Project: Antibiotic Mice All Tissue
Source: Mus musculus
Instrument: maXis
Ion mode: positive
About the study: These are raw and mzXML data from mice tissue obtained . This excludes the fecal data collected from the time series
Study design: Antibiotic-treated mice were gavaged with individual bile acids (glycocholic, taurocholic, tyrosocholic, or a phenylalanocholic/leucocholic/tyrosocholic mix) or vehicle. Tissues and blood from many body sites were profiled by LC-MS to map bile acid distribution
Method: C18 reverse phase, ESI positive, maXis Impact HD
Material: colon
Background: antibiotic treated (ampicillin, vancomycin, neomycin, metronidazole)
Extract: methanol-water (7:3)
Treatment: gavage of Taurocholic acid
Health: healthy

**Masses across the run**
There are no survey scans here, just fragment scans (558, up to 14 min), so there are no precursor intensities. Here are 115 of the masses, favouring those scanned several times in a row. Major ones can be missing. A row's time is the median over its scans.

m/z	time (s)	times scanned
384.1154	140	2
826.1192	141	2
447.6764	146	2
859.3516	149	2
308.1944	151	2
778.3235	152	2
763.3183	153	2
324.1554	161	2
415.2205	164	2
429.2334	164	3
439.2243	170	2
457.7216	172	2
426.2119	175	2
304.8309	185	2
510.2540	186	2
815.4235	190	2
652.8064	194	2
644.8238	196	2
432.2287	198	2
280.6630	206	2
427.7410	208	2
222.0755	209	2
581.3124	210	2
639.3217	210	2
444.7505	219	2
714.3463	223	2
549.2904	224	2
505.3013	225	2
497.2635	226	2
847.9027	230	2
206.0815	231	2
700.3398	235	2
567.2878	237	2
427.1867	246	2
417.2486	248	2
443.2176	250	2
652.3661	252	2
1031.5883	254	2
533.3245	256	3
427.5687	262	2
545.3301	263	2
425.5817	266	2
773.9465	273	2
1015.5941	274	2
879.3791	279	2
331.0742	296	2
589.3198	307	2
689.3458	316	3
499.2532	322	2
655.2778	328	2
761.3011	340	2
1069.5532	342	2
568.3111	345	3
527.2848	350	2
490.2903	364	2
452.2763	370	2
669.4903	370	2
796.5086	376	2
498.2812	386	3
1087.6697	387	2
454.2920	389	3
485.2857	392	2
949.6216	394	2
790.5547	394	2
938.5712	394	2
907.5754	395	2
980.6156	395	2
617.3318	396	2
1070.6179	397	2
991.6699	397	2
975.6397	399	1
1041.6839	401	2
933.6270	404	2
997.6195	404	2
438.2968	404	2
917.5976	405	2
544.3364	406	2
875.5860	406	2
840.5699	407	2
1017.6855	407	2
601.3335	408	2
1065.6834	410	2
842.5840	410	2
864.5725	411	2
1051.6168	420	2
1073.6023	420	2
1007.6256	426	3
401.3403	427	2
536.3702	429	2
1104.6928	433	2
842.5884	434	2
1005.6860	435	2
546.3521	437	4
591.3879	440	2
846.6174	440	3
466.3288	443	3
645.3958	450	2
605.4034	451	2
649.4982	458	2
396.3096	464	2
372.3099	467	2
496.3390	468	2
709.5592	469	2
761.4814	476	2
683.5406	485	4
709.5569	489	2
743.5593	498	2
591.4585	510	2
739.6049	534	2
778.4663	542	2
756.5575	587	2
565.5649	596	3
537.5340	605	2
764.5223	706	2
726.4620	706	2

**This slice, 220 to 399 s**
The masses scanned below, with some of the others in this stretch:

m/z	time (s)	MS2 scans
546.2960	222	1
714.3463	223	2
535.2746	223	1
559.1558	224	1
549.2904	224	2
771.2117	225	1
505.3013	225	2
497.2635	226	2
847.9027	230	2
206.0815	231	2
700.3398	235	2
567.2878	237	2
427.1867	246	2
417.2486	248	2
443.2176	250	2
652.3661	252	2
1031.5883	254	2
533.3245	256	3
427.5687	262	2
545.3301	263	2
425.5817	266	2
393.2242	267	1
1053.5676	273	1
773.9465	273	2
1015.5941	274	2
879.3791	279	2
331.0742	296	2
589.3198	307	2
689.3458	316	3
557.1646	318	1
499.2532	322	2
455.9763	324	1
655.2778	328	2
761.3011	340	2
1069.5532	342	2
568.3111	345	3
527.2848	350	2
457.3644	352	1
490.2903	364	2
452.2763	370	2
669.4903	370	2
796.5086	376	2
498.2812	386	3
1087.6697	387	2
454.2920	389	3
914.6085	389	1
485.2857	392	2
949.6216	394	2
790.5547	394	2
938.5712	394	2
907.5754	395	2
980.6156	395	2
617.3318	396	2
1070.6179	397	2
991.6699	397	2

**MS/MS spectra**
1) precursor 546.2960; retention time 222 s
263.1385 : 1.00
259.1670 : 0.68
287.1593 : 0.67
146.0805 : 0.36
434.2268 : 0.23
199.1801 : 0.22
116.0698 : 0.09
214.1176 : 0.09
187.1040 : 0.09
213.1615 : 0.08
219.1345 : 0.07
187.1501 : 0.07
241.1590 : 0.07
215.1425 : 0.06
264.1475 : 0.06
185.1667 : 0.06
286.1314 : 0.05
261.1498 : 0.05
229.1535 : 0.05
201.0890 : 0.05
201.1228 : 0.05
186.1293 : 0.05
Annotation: By mass alone: 146.0805 C6H12NO3+, 116.0698 C5H10NO2+.

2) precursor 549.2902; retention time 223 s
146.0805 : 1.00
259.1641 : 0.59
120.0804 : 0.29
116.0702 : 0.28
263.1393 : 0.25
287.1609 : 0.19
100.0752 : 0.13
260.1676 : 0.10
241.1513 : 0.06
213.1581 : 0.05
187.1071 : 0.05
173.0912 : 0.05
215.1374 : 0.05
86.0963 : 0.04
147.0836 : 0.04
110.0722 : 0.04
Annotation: Best ion formula, uncertain: C27H41N4O8+.
Peak assignments:
  86.0963 = C5H12N+
  100.0752 = C5H10NO+
  116.0702 = C5H10NO2+
  120.0804 = C8H10N+
  146.0805 = C6H12NO3+
  173.0912 = C7H13N2O3+
  187.1071 = C8H15N2O3+
  213.1581 = C11H21N2O2+
  215.1374 = C10H19N2O3+
  259.1641 = C12H23N2O4+
  263.1393 = C14H19N2O3+
  287.1609 = C16H21N3O2+•

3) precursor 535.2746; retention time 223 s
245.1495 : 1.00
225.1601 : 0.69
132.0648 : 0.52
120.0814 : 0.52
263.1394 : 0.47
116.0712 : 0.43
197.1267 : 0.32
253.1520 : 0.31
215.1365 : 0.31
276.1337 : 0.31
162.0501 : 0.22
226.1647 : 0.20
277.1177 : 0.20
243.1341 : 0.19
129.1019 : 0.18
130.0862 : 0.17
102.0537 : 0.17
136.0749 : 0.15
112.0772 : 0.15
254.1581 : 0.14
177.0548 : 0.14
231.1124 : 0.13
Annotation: C26H39N4O8+; most likely C26H38N4O8 as [M+H]+. No structure assigned. Class: Polypeptides. This scan alone may not settle the call.
Peak assignments:
  116.0712 = C5H10NO2+
  120.0814 = C8H10N+
  129.1019 = C6H13N2O+
  130.0862 = C6H12NO2+
  132.0648 = C5H10NO3+
  136.0749 = C8H10NO+
  162.0501 = C4H8N3O4+
  177.0548 = C10H9O3+
  225.1601 = C12H21N2O2+
  231.1124 = C13H15N2O2+
  243.1341 = C11H19N2O4+
  245.1495 = C11H21N2O4+
  263.1394 = C14H19N2O3+
  276.1337 = C14H18N3O3+
  277.1177 = C14H17N2O4+

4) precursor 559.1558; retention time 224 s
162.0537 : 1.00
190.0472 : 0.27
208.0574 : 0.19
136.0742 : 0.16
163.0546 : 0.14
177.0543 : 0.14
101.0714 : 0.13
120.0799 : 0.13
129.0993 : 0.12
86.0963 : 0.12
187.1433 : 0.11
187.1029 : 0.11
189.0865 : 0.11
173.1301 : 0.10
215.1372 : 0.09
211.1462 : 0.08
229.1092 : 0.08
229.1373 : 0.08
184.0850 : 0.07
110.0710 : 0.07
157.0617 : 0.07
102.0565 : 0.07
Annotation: By mass alone: 120.0799 C8H10N+, 110.0710 C5H8N3+, 101.0714 C4H9N2O+, 86.0963 C5H12N+.

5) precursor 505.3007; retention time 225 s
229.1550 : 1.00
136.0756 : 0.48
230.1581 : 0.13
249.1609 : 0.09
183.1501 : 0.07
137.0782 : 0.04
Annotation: Best ion formula, uncertain: C26H41N4O6+. The call may need more than this one scan.
Peak assignments:
  136.0756 = C8H10NO+
  229.1550 = C11H21N2O3+

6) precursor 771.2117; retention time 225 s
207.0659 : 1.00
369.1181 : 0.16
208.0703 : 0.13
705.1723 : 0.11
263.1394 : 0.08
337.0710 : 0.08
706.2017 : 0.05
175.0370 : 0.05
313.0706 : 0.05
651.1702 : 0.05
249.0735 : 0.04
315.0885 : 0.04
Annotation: Best ion formula, uncertain: C37H39O18+. This scan alone may not settle the call.

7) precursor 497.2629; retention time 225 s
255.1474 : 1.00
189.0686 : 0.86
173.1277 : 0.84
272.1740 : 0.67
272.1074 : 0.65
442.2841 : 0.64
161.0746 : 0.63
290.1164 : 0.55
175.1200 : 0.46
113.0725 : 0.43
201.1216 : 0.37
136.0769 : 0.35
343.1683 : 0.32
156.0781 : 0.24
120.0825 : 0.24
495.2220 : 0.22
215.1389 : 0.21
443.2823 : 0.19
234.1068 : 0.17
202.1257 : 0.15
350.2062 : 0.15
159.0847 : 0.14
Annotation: Best ion formula, uncertain: C28H37N2O6+. This scan alone may not settle the call.

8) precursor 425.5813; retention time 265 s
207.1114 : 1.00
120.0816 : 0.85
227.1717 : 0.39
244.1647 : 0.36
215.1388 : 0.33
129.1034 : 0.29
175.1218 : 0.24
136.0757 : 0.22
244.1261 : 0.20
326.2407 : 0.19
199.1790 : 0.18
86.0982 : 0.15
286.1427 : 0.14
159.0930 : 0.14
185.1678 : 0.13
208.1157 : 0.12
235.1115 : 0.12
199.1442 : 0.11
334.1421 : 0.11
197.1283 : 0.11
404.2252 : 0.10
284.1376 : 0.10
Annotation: By mass alone: 136.0757 C8H10NO+. Commonly read as 136.0757 (tyrosine immonium), though other structures fit.

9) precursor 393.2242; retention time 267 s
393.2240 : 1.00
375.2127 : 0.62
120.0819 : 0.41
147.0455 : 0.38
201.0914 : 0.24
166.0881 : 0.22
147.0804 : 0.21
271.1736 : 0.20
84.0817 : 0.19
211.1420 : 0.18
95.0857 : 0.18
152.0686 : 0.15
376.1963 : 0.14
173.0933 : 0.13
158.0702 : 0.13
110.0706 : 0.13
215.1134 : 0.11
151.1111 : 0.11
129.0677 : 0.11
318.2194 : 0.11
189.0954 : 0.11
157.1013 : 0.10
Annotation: Precursor loses NH3 to 376.1963, H2O to 375.2127. By mass alone: 158.0702 C9H8N3+, 157.1013 C12H13+, 110.0706 C5H8N3+, 95.0857 C7H11+. Commonly read as 110.0706 (histidine immonium), though other structures fit.

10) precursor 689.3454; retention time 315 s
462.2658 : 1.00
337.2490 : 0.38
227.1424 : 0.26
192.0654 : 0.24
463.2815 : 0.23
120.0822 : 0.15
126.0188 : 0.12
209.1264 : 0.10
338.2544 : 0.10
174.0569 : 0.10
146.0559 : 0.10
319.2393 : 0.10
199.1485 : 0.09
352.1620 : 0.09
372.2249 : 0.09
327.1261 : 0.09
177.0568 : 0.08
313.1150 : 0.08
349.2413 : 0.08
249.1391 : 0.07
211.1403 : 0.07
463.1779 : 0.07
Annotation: By mass alone: 126.0188 C5H4NO3+.

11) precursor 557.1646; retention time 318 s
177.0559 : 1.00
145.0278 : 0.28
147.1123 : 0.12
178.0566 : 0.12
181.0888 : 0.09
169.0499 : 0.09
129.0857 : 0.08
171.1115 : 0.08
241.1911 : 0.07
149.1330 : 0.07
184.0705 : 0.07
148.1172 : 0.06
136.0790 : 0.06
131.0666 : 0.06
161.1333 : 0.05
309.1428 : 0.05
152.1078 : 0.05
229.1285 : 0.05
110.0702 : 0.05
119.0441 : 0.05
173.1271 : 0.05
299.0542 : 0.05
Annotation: Best ion formula, uncertain: C28H29O12+. This scan alone may not settle the call.

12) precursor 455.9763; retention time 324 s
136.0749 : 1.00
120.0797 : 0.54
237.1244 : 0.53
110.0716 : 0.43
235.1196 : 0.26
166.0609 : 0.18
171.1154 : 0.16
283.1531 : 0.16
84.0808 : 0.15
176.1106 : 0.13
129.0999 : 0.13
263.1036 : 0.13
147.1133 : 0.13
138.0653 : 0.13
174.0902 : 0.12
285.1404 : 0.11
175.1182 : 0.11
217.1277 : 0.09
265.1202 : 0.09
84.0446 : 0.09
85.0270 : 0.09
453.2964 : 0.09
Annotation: By mass alone: 138.0653 C6H8N3O+, 120.0797 C8H10N+, 84.0808 C5H10N+, 84.0446 C4H6NO+. Commonly read as 120.0797 (phenylalanine immonium), 84.0808 (lysine or pipecolate immonium), though other structures fit.

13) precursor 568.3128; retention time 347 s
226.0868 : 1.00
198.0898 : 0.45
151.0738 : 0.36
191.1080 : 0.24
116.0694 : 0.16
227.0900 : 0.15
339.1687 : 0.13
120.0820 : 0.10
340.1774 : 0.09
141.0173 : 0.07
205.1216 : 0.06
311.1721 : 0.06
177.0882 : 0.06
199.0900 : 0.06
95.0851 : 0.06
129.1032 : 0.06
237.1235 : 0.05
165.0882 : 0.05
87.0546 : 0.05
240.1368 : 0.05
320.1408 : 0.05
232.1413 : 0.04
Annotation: Best ion formula, uncertain: C29H46NO10+. This scan alone may not settle the call.

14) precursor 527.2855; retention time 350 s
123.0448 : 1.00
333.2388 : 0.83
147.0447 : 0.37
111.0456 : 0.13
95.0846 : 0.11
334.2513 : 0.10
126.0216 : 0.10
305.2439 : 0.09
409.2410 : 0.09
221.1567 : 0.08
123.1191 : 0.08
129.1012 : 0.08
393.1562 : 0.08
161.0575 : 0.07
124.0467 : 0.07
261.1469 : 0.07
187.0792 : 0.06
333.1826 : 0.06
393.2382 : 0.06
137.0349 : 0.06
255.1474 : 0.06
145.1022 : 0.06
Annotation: Best ion formula, uncertain: C27H43O10+. This scan alone may not settle the call.

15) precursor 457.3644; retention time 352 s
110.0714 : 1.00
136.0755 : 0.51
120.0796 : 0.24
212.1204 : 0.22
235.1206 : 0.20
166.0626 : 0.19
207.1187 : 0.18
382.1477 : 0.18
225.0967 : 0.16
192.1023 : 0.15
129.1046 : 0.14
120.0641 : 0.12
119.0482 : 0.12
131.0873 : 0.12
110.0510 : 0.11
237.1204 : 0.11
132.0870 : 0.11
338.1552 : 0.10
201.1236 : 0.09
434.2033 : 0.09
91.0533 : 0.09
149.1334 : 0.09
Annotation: By mass alone: 136.0755 C8H10NO+, 91.0533 C7H7+. Commonly read as 136.0755 (tyrosine immonium), though other structures fit.

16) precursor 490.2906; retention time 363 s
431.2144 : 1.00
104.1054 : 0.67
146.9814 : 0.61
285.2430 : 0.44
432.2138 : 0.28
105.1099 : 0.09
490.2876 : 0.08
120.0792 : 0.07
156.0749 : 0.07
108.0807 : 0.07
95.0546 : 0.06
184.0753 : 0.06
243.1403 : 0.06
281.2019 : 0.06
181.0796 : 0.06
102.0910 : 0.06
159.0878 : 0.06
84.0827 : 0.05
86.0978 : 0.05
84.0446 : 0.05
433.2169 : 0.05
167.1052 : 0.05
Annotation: A weak lead: LPC 14:0, C22H46NO7P, [M+Na]+.
Peak assignments:
  84.0446 = C4H6NO+
  102.0910 = C5H12NO+
  108.0807 = C7H10N+
  146.9814 = C2H5NaO4P+
  167.1052 = C10H15O2+
  184.0753 = C12H10NO+
  431.2144 = C19H37NaO7P+
  490.2876 = C22H46NNaO7P+ (precursor)

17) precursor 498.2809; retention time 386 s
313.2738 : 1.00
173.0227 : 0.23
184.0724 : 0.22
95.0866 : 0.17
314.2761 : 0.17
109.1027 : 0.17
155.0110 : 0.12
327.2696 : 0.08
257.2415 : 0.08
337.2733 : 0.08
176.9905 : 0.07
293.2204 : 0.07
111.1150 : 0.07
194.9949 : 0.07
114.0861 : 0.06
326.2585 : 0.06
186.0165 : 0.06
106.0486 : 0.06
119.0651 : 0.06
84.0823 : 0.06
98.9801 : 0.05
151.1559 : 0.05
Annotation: A weak lead: LPS 16:0, C22H44NO9P, [M+H]+. This scan alone may not settle the call.
Peak assignments:
  106.0486 = C3H8NO3+
  184.0724 = C5H15NO4P+
  186.0165 = C3H9NO6P+
  313.2738 = C19H37O3+
  337.2733 = C21H37O3+

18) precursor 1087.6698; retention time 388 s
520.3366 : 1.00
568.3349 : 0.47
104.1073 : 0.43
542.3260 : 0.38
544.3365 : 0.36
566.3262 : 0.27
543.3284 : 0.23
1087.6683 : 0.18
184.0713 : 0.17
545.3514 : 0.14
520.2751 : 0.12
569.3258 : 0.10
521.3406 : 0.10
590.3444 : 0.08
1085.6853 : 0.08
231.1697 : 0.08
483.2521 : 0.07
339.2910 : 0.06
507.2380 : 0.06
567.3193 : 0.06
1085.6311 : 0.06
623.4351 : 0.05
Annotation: Composition C56H101N2O14P2+; not identified further. This scan alone may not settle the call. Some main peaks are unassigned, so the spectrum may be mixed.

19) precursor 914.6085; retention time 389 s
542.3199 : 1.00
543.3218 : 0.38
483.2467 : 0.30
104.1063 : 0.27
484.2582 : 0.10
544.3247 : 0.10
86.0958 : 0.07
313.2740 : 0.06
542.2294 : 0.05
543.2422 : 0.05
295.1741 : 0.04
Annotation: By mass alone: 104.1063 C5H14NO+, 86.0958 C5H12N+. Commonly read as 104.1063 (choline), though other structures fit.

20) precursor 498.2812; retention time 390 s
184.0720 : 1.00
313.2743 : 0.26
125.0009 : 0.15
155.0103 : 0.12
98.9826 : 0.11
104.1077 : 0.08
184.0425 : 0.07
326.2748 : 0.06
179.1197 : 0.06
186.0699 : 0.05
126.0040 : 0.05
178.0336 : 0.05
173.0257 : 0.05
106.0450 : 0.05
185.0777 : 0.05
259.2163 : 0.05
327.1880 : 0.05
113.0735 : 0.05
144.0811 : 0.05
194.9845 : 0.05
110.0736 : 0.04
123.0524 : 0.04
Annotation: A weak lead: LPS 16:0, C22H44NO9P, [M+H]+.
Peak assignments:
  144.0811 = C10H10N+
  155.0103 = C3H8O5P+
  178.0336 = C5H8NO6+
  184.0720 = C5H15NO4P+
  313.2743 = C19H37O3+

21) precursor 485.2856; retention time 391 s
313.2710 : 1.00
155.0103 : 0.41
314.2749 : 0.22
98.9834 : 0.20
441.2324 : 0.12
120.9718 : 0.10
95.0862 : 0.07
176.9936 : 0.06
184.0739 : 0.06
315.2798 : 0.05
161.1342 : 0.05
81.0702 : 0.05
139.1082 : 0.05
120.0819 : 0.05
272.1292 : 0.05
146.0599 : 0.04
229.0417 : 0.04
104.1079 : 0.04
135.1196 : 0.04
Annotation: Composition C22H46O9P+; not identified further. This scan alone may not settle the call.

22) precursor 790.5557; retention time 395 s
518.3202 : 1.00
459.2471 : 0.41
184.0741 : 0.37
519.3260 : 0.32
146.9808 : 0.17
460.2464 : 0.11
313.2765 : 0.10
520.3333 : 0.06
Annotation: Best ion formula, uncertain: C42H81NO10P+. This scan alone may not settle the call.
Peak assignments:
  459.2471 = C23H40O7P+
  460.2464 = C22H39NO7P+

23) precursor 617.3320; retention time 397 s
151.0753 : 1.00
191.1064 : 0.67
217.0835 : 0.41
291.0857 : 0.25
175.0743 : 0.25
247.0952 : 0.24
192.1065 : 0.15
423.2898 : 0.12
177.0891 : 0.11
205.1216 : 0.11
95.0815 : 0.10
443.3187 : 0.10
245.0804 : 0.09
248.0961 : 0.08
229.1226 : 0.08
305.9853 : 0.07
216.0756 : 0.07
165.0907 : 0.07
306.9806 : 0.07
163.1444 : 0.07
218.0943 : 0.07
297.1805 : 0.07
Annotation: Best ion formula, uncertain: C34H49O10+.
Peak assignments:
  151.0753 = C9H11O2+
  165.0907 = C10H13O2+
  175.0743 = C11H11O2+
  191.1064 = C12H15O2+
  205.1216 = C13H17O2+
  229.1226 = C15H17O2+
  245.0804 = C14H13O4+
  247.0952 = C14H15O4+
  291.0857 = C15H15O6+
  423.2898 = C28H39O3+

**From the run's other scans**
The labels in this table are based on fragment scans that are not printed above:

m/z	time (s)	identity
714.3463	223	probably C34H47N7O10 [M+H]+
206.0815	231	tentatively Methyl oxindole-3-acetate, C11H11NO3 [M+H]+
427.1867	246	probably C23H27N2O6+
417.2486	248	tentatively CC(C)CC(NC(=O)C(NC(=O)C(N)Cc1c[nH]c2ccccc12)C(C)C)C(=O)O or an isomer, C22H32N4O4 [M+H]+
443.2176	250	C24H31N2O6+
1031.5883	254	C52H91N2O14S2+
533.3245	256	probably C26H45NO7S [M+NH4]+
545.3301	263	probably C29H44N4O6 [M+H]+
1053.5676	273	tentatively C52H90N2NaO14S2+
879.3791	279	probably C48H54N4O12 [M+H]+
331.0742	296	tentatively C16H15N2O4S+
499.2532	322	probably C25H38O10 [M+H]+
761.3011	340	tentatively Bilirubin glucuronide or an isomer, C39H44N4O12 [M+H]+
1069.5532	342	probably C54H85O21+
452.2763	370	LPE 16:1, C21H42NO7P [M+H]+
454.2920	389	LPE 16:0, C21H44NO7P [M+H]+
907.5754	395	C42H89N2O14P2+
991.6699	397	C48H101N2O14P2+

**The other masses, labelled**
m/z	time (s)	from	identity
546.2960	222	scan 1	no label
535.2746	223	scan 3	probably C26H38N4O8 [M+H]+
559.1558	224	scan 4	no label
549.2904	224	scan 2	tentatively C27H41N4O8+
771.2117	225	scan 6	tentatively C37H39O18+
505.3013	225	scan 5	tentatively C26H41N4O6+
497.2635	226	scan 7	tentatively C28H37N2O6+
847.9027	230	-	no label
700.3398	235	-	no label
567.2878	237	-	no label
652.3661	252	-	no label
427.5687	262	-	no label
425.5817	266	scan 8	no label
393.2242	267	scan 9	no label
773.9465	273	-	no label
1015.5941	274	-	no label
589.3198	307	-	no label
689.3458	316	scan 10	no label
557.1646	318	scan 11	tentatively C28H29O12+
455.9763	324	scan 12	no label
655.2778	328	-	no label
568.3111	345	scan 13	tentatively C29H46NO10+
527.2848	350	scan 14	tentatively C27H43O10+
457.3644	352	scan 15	no label
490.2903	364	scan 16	tentatively LPC 14:0, C22H46NO7P [M+Na]+
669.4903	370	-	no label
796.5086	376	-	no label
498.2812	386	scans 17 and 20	tentatively LPS 16:0, C22H44NO9P [M+H]+
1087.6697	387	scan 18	probably C56H101N2O14P2+ (the spectrum may be mixed)
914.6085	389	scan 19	no label
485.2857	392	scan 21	probably C22H46O9P+
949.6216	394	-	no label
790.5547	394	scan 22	tentatively C42H81NO10P+
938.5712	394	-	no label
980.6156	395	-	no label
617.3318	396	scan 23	tentatively C34H49O10+
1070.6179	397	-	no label